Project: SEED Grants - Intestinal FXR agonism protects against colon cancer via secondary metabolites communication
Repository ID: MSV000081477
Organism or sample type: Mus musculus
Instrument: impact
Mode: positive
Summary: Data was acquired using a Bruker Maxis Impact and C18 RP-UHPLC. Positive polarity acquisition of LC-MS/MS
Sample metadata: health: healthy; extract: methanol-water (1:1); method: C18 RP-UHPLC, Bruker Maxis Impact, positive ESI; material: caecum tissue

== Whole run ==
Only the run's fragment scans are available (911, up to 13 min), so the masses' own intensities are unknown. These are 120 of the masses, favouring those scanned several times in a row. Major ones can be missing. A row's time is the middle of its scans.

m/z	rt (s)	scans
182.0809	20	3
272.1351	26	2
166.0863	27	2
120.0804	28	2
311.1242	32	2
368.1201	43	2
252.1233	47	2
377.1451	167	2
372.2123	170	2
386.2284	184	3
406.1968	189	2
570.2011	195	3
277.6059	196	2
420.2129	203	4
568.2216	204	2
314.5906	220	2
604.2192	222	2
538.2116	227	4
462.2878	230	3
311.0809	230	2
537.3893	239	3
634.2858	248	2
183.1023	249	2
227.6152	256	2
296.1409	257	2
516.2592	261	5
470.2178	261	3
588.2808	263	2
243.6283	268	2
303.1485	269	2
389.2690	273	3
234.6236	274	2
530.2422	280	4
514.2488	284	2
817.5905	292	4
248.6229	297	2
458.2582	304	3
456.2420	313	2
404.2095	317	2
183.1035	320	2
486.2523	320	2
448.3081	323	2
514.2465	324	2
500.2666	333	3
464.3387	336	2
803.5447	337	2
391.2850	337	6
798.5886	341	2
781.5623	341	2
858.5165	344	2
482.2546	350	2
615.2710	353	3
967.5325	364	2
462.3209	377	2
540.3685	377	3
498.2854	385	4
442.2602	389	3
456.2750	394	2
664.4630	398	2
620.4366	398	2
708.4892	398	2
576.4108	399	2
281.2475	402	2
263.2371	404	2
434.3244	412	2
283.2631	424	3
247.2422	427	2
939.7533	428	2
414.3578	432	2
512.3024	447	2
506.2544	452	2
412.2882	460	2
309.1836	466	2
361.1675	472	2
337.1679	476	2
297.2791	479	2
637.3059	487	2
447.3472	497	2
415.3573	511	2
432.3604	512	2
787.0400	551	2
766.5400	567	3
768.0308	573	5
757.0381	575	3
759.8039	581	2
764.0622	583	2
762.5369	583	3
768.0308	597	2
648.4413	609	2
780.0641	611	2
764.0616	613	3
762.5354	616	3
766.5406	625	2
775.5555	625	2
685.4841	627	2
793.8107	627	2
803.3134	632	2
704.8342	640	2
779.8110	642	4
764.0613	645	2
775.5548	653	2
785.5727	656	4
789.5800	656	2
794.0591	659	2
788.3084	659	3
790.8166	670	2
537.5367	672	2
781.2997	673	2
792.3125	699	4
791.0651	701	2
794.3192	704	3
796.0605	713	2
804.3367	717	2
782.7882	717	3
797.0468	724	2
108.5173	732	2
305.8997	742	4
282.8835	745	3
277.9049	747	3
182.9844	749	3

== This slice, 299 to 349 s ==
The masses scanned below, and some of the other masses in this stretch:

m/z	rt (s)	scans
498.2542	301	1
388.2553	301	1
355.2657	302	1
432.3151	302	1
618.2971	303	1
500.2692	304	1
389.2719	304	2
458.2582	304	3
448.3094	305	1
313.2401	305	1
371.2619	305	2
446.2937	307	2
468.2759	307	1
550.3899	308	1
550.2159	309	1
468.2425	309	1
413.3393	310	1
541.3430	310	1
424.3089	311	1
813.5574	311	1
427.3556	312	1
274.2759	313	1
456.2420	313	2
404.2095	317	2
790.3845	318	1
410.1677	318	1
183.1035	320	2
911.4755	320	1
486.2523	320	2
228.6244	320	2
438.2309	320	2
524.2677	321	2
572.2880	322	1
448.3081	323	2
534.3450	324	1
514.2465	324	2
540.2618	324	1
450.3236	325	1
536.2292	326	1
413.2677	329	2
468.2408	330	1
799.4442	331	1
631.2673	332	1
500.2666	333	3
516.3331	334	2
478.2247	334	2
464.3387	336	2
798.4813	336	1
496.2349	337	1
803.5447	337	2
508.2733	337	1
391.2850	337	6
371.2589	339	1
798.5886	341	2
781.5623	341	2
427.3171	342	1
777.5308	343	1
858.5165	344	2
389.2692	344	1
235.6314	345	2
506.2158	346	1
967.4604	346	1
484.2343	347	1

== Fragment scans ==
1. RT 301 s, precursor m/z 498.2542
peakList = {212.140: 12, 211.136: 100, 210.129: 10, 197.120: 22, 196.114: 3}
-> Tentative formulas, best first: C25H40NO7S+ 0.11.

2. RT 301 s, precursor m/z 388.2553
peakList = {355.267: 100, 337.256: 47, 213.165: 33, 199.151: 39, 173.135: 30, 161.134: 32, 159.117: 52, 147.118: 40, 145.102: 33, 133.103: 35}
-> Low-mass fragments fit 159.117 C12H15+, 147.118 C11H15+, 145.102 C11H13+.

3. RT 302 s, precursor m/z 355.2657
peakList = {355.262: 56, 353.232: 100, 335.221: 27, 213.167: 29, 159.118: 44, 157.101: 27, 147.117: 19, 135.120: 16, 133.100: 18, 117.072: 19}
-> Best ion formula, uncertain: C24H35O2+.

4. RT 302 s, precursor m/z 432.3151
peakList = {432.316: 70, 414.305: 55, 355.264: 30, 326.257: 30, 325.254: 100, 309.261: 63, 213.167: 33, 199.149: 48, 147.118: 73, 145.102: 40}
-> Losses from the precursor: H2O to 414.305. Low-mass fragments fit 147.118 C11H15+.

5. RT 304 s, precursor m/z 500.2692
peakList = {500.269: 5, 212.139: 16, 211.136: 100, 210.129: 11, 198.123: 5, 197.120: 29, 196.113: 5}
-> Best ion formula, uncertain: C28H38NO7+. A better scan would help confirm this.
Peaks:
  196.113: C14H14N+
  210.129: C15H16N+
  500.269: precursor

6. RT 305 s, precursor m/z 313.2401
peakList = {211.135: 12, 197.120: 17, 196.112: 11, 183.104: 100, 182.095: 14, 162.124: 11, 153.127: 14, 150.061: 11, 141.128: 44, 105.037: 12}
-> Best ion formula, uncertain: C18H33O4+. A better scan would help confirm this. Much of the strong signal is not assigned to this ion.

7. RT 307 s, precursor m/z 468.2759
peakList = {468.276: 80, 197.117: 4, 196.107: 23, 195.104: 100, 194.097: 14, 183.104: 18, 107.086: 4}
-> Tentative formulas, best first: C25H42NO5S+ 0.25.

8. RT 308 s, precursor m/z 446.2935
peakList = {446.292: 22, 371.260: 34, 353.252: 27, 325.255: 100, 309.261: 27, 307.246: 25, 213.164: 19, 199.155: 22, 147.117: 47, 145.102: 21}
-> Losses from the precursor: C2H5NO2 to 371.260. Low-mass fragments fit 147.117 C11H15+, 145.102 C11H13+.

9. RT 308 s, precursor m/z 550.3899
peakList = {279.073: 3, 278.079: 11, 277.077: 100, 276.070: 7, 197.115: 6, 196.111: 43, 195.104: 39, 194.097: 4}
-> Best ion formula, uncertain: C30H52N3O6+. A better scan would help confirm this.

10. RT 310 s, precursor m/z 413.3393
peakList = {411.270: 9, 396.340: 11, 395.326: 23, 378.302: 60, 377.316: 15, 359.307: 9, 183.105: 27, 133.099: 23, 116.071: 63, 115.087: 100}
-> C23H45N2O4+; most likely C23H44N2O4 as [M+H]+. No structure assigned.
Peaks:
  115.087: C5H11N2O+
  116.071: C5H10NO2+
  359.307: C23H39N2O+
  377.316: C23H41N2O2+
  378.302: C23H40NO3+
  395.326: C23H43N2O3+

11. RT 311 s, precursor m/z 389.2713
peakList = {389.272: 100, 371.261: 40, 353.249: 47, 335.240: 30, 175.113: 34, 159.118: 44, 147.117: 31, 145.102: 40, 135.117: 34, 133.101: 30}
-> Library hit: CC(CCC(=O)O)C1CCC2C3CC(=O)C4CC(=O)CCC4(C)C3CCC12C; C24H36O4; [M+H]+.
Peaks:
  133.101: C10H13+
  135.117: C10H15+
  145.102: C11H13+
  147.117: C11H15+
  159.118: C12H15+
  175.113: C12H15O+
  353.249: C24H33O2+
  389.272: precursor

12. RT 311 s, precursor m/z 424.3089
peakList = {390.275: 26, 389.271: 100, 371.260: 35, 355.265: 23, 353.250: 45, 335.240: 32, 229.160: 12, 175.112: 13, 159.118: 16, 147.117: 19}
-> C24H42NO5+; most likely C24H38O5 as [M+NH4]+. No structure assigned.
Possible structures for C24H38O5 [M+NH4]+ (probability):
  15% CC(CCC(=O)O)C1CCC2C3C(O)C(=O)C4CC(O)CCC4(C)C3CCC12C
  4% CC(CCC(=O)O)C1CCC2C3OC(=O)CC4CC(O)CCC4(C)C3CCC12C
  4% 2beta,3beta-Dihydroxy-6-oxo-5alpha-cholan-24-oic Acid, CC(CCC(=O)O)C1CCC2C3CC(=O)C4CC(O)C(O)CC4(C)C3CCC12C
  77% other
Peaks:
  147.117: C11H15+
  175.112: C12H15O+
  353.250: C24H33O2+
  371.260: C24H35O3+
  389.271: C24H37O4+

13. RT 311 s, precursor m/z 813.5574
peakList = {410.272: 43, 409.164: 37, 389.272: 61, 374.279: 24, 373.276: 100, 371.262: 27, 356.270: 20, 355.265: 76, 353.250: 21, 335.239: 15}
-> Appears at about the same time as scan 12, and together they fit one molecule, C24H38O5, as [M+NH4]+ there and [2M+H]+ here. That would make the ion C48H77O10+.
Peaks:
  335.239: C24H31O+
  353.250: C17H37O7+
  355.265: C24H35O2+
  373.276: C24H37O3+
  409.164: C24H25O6+

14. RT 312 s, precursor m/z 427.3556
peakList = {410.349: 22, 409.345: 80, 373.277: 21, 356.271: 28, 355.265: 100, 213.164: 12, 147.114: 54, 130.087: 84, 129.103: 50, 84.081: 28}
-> Best ion formula, uncertain: C24H47N2O4+.
Peaks:
  84.081: C5H10N+
  129.103: C6H13N2O+
  130.087: C6H12NO2+
  147.114: C6H15N2O2+
  213.164: C16H21+
  409.345: C24H45N2O3+

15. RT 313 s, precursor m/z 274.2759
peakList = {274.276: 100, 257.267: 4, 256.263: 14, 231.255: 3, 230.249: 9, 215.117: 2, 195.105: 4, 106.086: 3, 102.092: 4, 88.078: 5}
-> Best ion formula, uncertain: C16H36NO2+.

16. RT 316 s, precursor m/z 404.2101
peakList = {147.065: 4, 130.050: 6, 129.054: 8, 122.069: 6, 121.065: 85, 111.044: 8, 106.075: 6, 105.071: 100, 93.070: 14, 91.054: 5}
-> C22H30NO6+; most likely C22H26O6 as [M+NH4]+. No structure assigned.
Possible structures for C22H26O6 [M+NH4]+ (probability):
  47% Cc1ccc(C2OC3COC(c4ccc(C)cc4)OC3C(C(O)CO)O2)cc1
  9% Cc1ccc(C2OCC(C(O)C(O)C3COC(c4ccc(C)cc4)O3)O2)cc1
  4% Cc1ccccc1C1OC2COC(c3ccccc3C)OC2C(C(O)CO)O1
  3% Cc1ccc(C2OCC(C3OC(c4ccc(C)cc4)OC3C(O)CO)O2)cc1
  37% other
Peaks:
  91.054: C7H7+
  93.070: C7H9+
  105.071: C8H9+
  111.044: C6H7O2+
  121.065: C8H9O+
  129.054: C6H9O3+

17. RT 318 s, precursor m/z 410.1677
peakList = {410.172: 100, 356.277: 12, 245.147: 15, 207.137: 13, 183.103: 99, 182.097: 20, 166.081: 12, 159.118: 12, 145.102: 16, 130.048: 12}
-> Low-mass fragments fit 145.102 C11H13+.

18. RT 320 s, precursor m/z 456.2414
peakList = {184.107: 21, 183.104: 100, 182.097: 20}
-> Tentative formulas, best first: C26H35ClN3O2+ 0.18.

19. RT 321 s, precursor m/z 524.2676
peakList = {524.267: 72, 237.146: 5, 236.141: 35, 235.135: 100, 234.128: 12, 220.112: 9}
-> Best ion formula, uncertain: C30H38NO7+. A better scan would help confirm this.
Possible structures for C30H37NO7 [M+H]+ (probability):
  22% COC1=CCC2(C)C3(C)c4[nH]c5ccccc5c4CC3CCC2(O)C12CC(=O)C(O)(C(C)(C)OC(C)=O)O2
  78% other
Peaks:
  220.112: C16H14N+
  234.128: C17H16N+
  524.267: precursor

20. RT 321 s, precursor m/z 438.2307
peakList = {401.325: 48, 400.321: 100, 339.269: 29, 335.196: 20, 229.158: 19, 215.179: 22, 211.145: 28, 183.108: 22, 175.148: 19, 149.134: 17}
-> Low-mass fragments fit 149.134 C11H17+.

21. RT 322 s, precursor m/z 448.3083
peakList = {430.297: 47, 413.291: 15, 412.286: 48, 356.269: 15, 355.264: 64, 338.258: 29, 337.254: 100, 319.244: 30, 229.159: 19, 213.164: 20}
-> Ion formula C26H42NO5+; adduct and structure open.
Peaks:
  213.164: C16H21+
  229.159: C16H21O+
  319.244: C24H31+
  337.254: C24H33O+
  355.264: C24H35O2+
  412.286: C26H38NO3+
  430.297: C26H40NO4+

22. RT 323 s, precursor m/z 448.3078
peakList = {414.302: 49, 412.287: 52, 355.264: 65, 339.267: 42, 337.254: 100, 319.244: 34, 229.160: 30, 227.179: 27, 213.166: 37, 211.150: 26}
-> Ion formula C26H42NO5+; adduct and structure open. Likely class: Steroids and steroid derivatives.
Peaks:
  211.150: C16H19+
  227.179: C17H23+
  229.160: C16H21O+
  337.254: C24H33O+
  339.267: C24H35O+
  355.264: C24H35O2+
  412.287: C26H38NO3+

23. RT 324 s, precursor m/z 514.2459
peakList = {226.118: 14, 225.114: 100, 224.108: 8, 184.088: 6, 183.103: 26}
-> Tentative formulas, best first: C28H36NO8+ 0.13.

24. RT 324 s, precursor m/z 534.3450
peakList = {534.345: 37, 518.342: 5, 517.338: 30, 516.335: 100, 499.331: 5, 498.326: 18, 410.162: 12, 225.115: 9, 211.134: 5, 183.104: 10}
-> Ion formula C30H48NO7+; adduct and structure open. A better scan would help confirm this.
Peaks:
  211.134: C12H19O3+
  516.335: C30H46NO6+
  534.345: precursor

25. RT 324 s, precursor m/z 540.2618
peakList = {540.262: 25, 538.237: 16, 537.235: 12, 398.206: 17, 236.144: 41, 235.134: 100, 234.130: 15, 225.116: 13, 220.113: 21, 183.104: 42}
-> Tentative formulas, best first: C27H42NO8S+ 0.26.

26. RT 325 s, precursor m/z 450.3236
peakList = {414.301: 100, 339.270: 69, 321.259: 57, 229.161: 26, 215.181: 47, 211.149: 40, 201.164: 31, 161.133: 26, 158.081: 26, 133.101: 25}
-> [M+H]+ of C26H43NO5, probably Glycoursodeoxycholic acid, CC(CCC(=O)NCC(=O)O)C1CCC2C3C(O)CC4CC(O)CCC4(C)C3CCC12C. Likely class: Steroids and steroid derivatives.
Possible structures for C26H43NO5 [M+H]+ (probability):
  81% Glycoursodeoxycholic acid, CC(CCC(=O)NCC(=O)O)C1CCC2C3C(O)CC4CC(O)CCC4(C)C3CCC12C
  3% glycodeoxycholic acid, CC(CCC(=O)NCC(=O)O)C1CCC2C3CCC4CC(O)CCC4(C)C3CC(O)C12C
  16% other
Peaks:
  133.101: C10H13+
  158.081: C7H12NO3+ (*C(C)CCC(=O)NCC(=O)O)
  161.133: C12H17+
  201.164: C15H21+
  211.149: C16H19+
  321.259: C24H33+
  339.270: C24H35O+
  414.301: C26H40NO3+

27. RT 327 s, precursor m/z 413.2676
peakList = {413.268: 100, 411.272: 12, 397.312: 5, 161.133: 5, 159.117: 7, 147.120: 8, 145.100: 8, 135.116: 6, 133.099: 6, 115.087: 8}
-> Best ion formula, uncertain: C24H38NaO4+.

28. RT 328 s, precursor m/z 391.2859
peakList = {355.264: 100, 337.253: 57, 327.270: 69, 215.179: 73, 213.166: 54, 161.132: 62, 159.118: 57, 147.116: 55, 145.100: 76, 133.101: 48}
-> Putatively 12-Ketolithocholic acid (C24H38O4, [M+H]+): CC(CCC(=O)O)C1CCC2C3CCC4CC(O)CCC4(C)C3CC(=O)C12C. Class: Lipids and lipid-like molecules / Steroids and steroid derivatives.
Peaks:
  133.101: C10H13+
  145.100: C11H13+
  147.116: C11H15+
  161.132: C12H17+
  215.179: C16H23+
  327.270: C23H35O+
  337.253: C24H33O+
  355.264: C24H35O2+

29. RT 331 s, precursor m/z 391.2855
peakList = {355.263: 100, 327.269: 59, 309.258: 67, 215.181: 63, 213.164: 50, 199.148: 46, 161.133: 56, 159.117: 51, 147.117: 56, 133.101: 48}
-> C24H38O4, seen as [M+H]+. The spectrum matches 12-Ketolithocholic acid, CC(CCC(=O)O)C1CCC2C3CCC4CC(O)CCC4(C)C3CC(=O)C12C (MSI level 2). Belongs to Lipids and lipid-like molecules / Steroids and steroid derivatives.
Peaks:
  133.101: C10H13+
  147.117: C11H15+
  159.117: C12H15+
  161.133: C12H17+
  199.148: C15H19+
  213.164: C16H21+
  215.181: C16H23+
  309.258: C23H33+
  327.269: C23H35O+
  355.263: C24H35O2+

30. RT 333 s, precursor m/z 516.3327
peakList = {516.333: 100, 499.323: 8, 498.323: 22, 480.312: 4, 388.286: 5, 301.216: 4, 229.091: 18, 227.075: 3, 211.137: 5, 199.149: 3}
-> Best ion formula, uncertain: C30H46NO6+. A better scan would help confirm this.
Peaks:
  199.149: C15H19+
  301.216: C20H29O2+
  388.286: C24H38NO3+
  480.312: C30H42NO4+
  498.323: C30H44NO5+
  516.333: precursor

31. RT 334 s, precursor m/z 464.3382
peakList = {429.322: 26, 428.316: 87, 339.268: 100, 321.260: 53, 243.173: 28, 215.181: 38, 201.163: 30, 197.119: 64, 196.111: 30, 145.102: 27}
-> [M+H]+ of C27H45NO5; probably Ala-DCA, CC(NC(=O)CCC(C)C1CCC2C3CCC4CC(O)CCC4(C)C3CC(O)C12C)C(=O)O or a near isomer. Likely class: Steroids and steroid derivatives.
Peaks:
  145.102: C11H13+
  196.111: C14H14N+
  201.163: C15H21+
  243.173: C17H23O+
  339.268: C24H35O+
  428.316: C27H42NO3+

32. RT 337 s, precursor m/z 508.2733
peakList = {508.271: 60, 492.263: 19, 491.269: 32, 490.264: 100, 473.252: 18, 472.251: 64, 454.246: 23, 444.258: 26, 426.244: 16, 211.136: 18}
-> Losses from the precursor: H2O to 490.264, 2 H2O to 472.251, CH2O2 + H2O to 444.258.

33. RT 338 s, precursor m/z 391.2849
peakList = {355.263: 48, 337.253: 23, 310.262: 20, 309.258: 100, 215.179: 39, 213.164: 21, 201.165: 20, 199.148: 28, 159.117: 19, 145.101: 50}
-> Neutral formula C24H38O4 ([M+H]+); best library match 12-Ketolithocholic acid, SMILES CC(CCC(=O)O)C1CCC2C3CCC4CC(O)CCC4(C)C3CC(=O)C12C.
Peaks:
  145.101: C11H13+
  159.117: C12H15+
  199.148: C15H19+
  201.165: C15H21+
  213.164: C16H21+
  215.179: C16H23+
  309.258: C23H33+
  337.253: C24H33O+
  355.263: C24H35O2+

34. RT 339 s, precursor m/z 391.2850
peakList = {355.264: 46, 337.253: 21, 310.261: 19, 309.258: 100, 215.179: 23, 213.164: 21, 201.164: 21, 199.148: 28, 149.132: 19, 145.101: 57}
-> 12-Ketolithocholic acid, C24H38O4, [M+H]+, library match (level 2). SMILES CC(CCC(=O)O)C1CCC2C3CCC4CC(O)CCC4(C)C3CC(=O)C12C.
Peaks:
  145.101: C11H13+
  149.132: C11H17+
  199.148: C15H19+
  201.164: C15H21+
  213.164: C16H21+
  215.179: C16H23+
  309.258: C23H33+
  337.253: C24H33O+
  355.264: C24H35O2+

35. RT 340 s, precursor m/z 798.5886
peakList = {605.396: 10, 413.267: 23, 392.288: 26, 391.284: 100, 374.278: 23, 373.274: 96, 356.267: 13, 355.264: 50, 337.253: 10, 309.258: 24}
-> This mass peaks at the same time as that of scan 28, and together they fit one molecule, C24H38O4, as [M+H]+ there and [2M+NH4]+ here. The ion is then C48H80NO8+.
Peaks:
  309.258: C23H33+
  337.253: C24H33O+
  355.264: C24H35O2+
  373.274: C24H37O3+
  391.284: C24H39O4+
  413.267: C26H37O4+

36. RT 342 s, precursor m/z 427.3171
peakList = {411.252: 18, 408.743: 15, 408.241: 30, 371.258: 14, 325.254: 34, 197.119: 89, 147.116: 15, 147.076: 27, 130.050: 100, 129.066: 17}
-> C23H43N2O5+; most likely C23H42N2O5 as [M+H]+. No structure assigned. Likely class: Carboxylic acids and derivatives.
Peaks:
  129.066: C5H9N2O2+
  130.050: C5H8NO3+
  147.076: C5H11N2O3+
  147.116: C11H15+
  197.119: C11H17O3+

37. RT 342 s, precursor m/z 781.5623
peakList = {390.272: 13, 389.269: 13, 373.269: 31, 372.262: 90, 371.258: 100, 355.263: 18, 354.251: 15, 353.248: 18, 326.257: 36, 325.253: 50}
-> This mass peaks at the same time as that of scan 28, and together they fit one molecule, C24H38O4, as [M+H]+ there and [2M+H]+ here. The ion is then C48H77O8+.
Peaks:
  325.253: C23H33O+
  353.248: C24H33O2+
  355.263: C24H35O2+
  371.258: C24H35O3+
  389.269: C24H37O4+

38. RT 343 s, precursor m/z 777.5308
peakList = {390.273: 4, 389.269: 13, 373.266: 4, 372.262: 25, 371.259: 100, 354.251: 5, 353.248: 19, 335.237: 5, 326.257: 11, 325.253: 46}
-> Ion formula C48H73O8+; adduct and structure open.
Peaks:
  325.253: C23H33O+
  335.237: C24H31O+
  353.248: C24H33O2+
  371.259: C24H35O3+
  389.269: C24H37O4+

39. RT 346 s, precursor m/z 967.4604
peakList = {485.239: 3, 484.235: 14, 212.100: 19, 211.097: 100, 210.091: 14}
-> Best ion formula, uncertain: C56H59N10O6+. Another ion of the same compound would help confirm this.
Peaks:
  210.091: C14H12NO+

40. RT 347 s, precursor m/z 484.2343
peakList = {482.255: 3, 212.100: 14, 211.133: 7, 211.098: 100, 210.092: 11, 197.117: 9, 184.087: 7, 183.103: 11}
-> [M+H]+ of C28H29N5O3; a weak lead is CN(C(=O)Oc1cccc(-c2ccc(N3CCOCC3)cc2)c1)C1(c2ccnc(C#N)n2)CCCC1 or something close to it.
Peaks:
  183.103: C10H15O3+
  184.087: C11H10N3+
  197.117: C11H17O3+
  210.092: C14H12NO+
  211.098: C12H11N4+
  211.133: C12H19O3+

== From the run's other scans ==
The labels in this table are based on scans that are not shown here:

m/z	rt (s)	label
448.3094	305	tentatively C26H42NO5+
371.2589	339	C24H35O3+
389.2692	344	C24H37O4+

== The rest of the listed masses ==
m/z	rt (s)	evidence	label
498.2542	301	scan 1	unassigned
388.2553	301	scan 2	unassigned
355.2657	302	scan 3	tentatively C24H35O2+
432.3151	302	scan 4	unassigned
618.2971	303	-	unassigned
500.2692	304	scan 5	tentatively C28H38NO7+
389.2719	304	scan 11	putatively CC(CCC(=O)O)C1CCC2C3CC(=O)C4CC(=O)CCC4(C)C3CCC12C, C24H36O4 [M+H]+
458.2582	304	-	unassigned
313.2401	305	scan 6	tentatively C18H33O4+ (the spectrum may be mixed)
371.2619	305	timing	probably [M+H-H2O]+ of the molecule that gives 389.2719 (C24H36O4)
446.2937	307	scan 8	unassigned
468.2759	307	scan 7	unassigned
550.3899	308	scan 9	tentatively C30H52N3O6+
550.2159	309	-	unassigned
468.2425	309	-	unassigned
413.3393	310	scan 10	probably C23H44N2O4 [M+H]+
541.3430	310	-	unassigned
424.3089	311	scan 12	probably C24H38O5 [M+NH4]+
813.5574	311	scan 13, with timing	probably [2M+H]+ of the molecule that gives 424.3089 (C24H38O5)
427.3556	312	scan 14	tentatively C24H47N2O4+
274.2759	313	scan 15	tentatively C16H36NO2+
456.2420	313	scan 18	unassigned
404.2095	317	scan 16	probably C22H26O6 [M+NH4]+
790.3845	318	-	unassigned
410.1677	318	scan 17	unassigned
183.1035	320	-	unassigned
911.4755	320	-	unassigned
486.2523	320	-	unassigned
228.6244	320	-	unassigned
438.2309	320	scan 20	unassigned
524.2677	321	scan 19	tentatively C30H38NO7+
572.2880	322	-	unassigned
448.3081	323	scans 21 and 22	C26H42NO5+
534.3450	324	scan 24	probably C30H48NO7+
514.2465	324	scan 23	unassigned
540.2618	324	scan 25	unassigned
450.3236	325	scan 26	likely Glycoursodeoxycholic acid, C26H43NO5 [M+H]+
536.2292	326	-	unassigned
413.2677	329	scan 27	tentatively C24H38NaO4+
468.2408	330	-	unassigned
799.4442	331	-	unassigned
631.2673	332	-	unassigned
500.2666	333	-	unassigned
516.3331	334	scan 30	tentatively C30H46NO6+
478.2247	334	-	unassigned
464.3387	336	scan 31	likely Ala-DCA or an isomer, C27H45NO5 [M+H]+
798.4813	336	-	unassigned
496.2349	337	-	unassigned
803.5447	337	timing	probably [2M+Na]+ of the molecule that gives 391.2850 (putatively 12-Ketolithocholic acid)
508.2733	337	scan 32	unassigned
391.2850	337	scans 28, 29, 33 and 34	putatively 12-Ketolithocholic acid, C24H38O4 [M+H]+
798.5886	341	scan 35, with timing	probably [2M+NH4]+ of the molecule that gives 391.2850 (putatively 12-Ketolithocholic acid)
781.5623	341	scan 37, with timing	probably [2M+H]+ of the molecule that gives 391.2850 (putatively 12-Ketolithocholic acid)
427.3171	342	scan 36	probably C23H42N2O5 [M+H]+
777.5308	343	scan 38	C48H73O8+
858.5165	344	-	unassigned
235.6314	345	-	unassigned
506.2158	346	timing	probably [M+Na]+ of the molecule that gives 484.2343 (C28H29N5O3)
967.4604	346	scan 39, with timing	probably [2M+H]+ of the molecule that gives 484.2343 (C28H29N5O3)
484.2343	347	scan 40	tentatively CN(C(=O)Oc1cccc(-c2ccc(N3CCOCC3)cc2)c1)C1(c2ccnc(C#N)n2)CCCC1 or an isomer, C28H29N5O3 [M+H]+

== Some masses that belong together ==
- At 304 s, 2 masses probably come from one molecule, putatively CC(CCC(=O)O)C1CCC2C3CC(=O)C4CC(=O)CCC4(C)C3CCC12C (C24H36O4): 389.2719 [M+H]+ and 371.2619 [M+H-H2O]+.
- At 311 s, 2 masses probably come from one molecule, C24H38O5: 424.3089 [M+NH4]+ and 813.5574 [2M+H]+.
- At 337 s, 4 masses probably come from one molecule, putatively 12-Ketolithocholic acid (C24H38O4): 391.2850 [M+H]+, 781.5623 [2M+H]+, 803.5447 [2M+Na]+ and 798.5886 [2M+NH4]+.
- At 347 s, 3 masses probably come from one molecule, tentatively CN(C(=O)Oc1cccc(-c2ccc(N3CCOCC3)cc2)c1)C1(c2ccnc(C#N)n2)CCCC1 or an isomer (C28H29N5O3): 484.2343 [M+H]+, 506.2158 [M+Na]+ and 967.4604 [2M+H]+.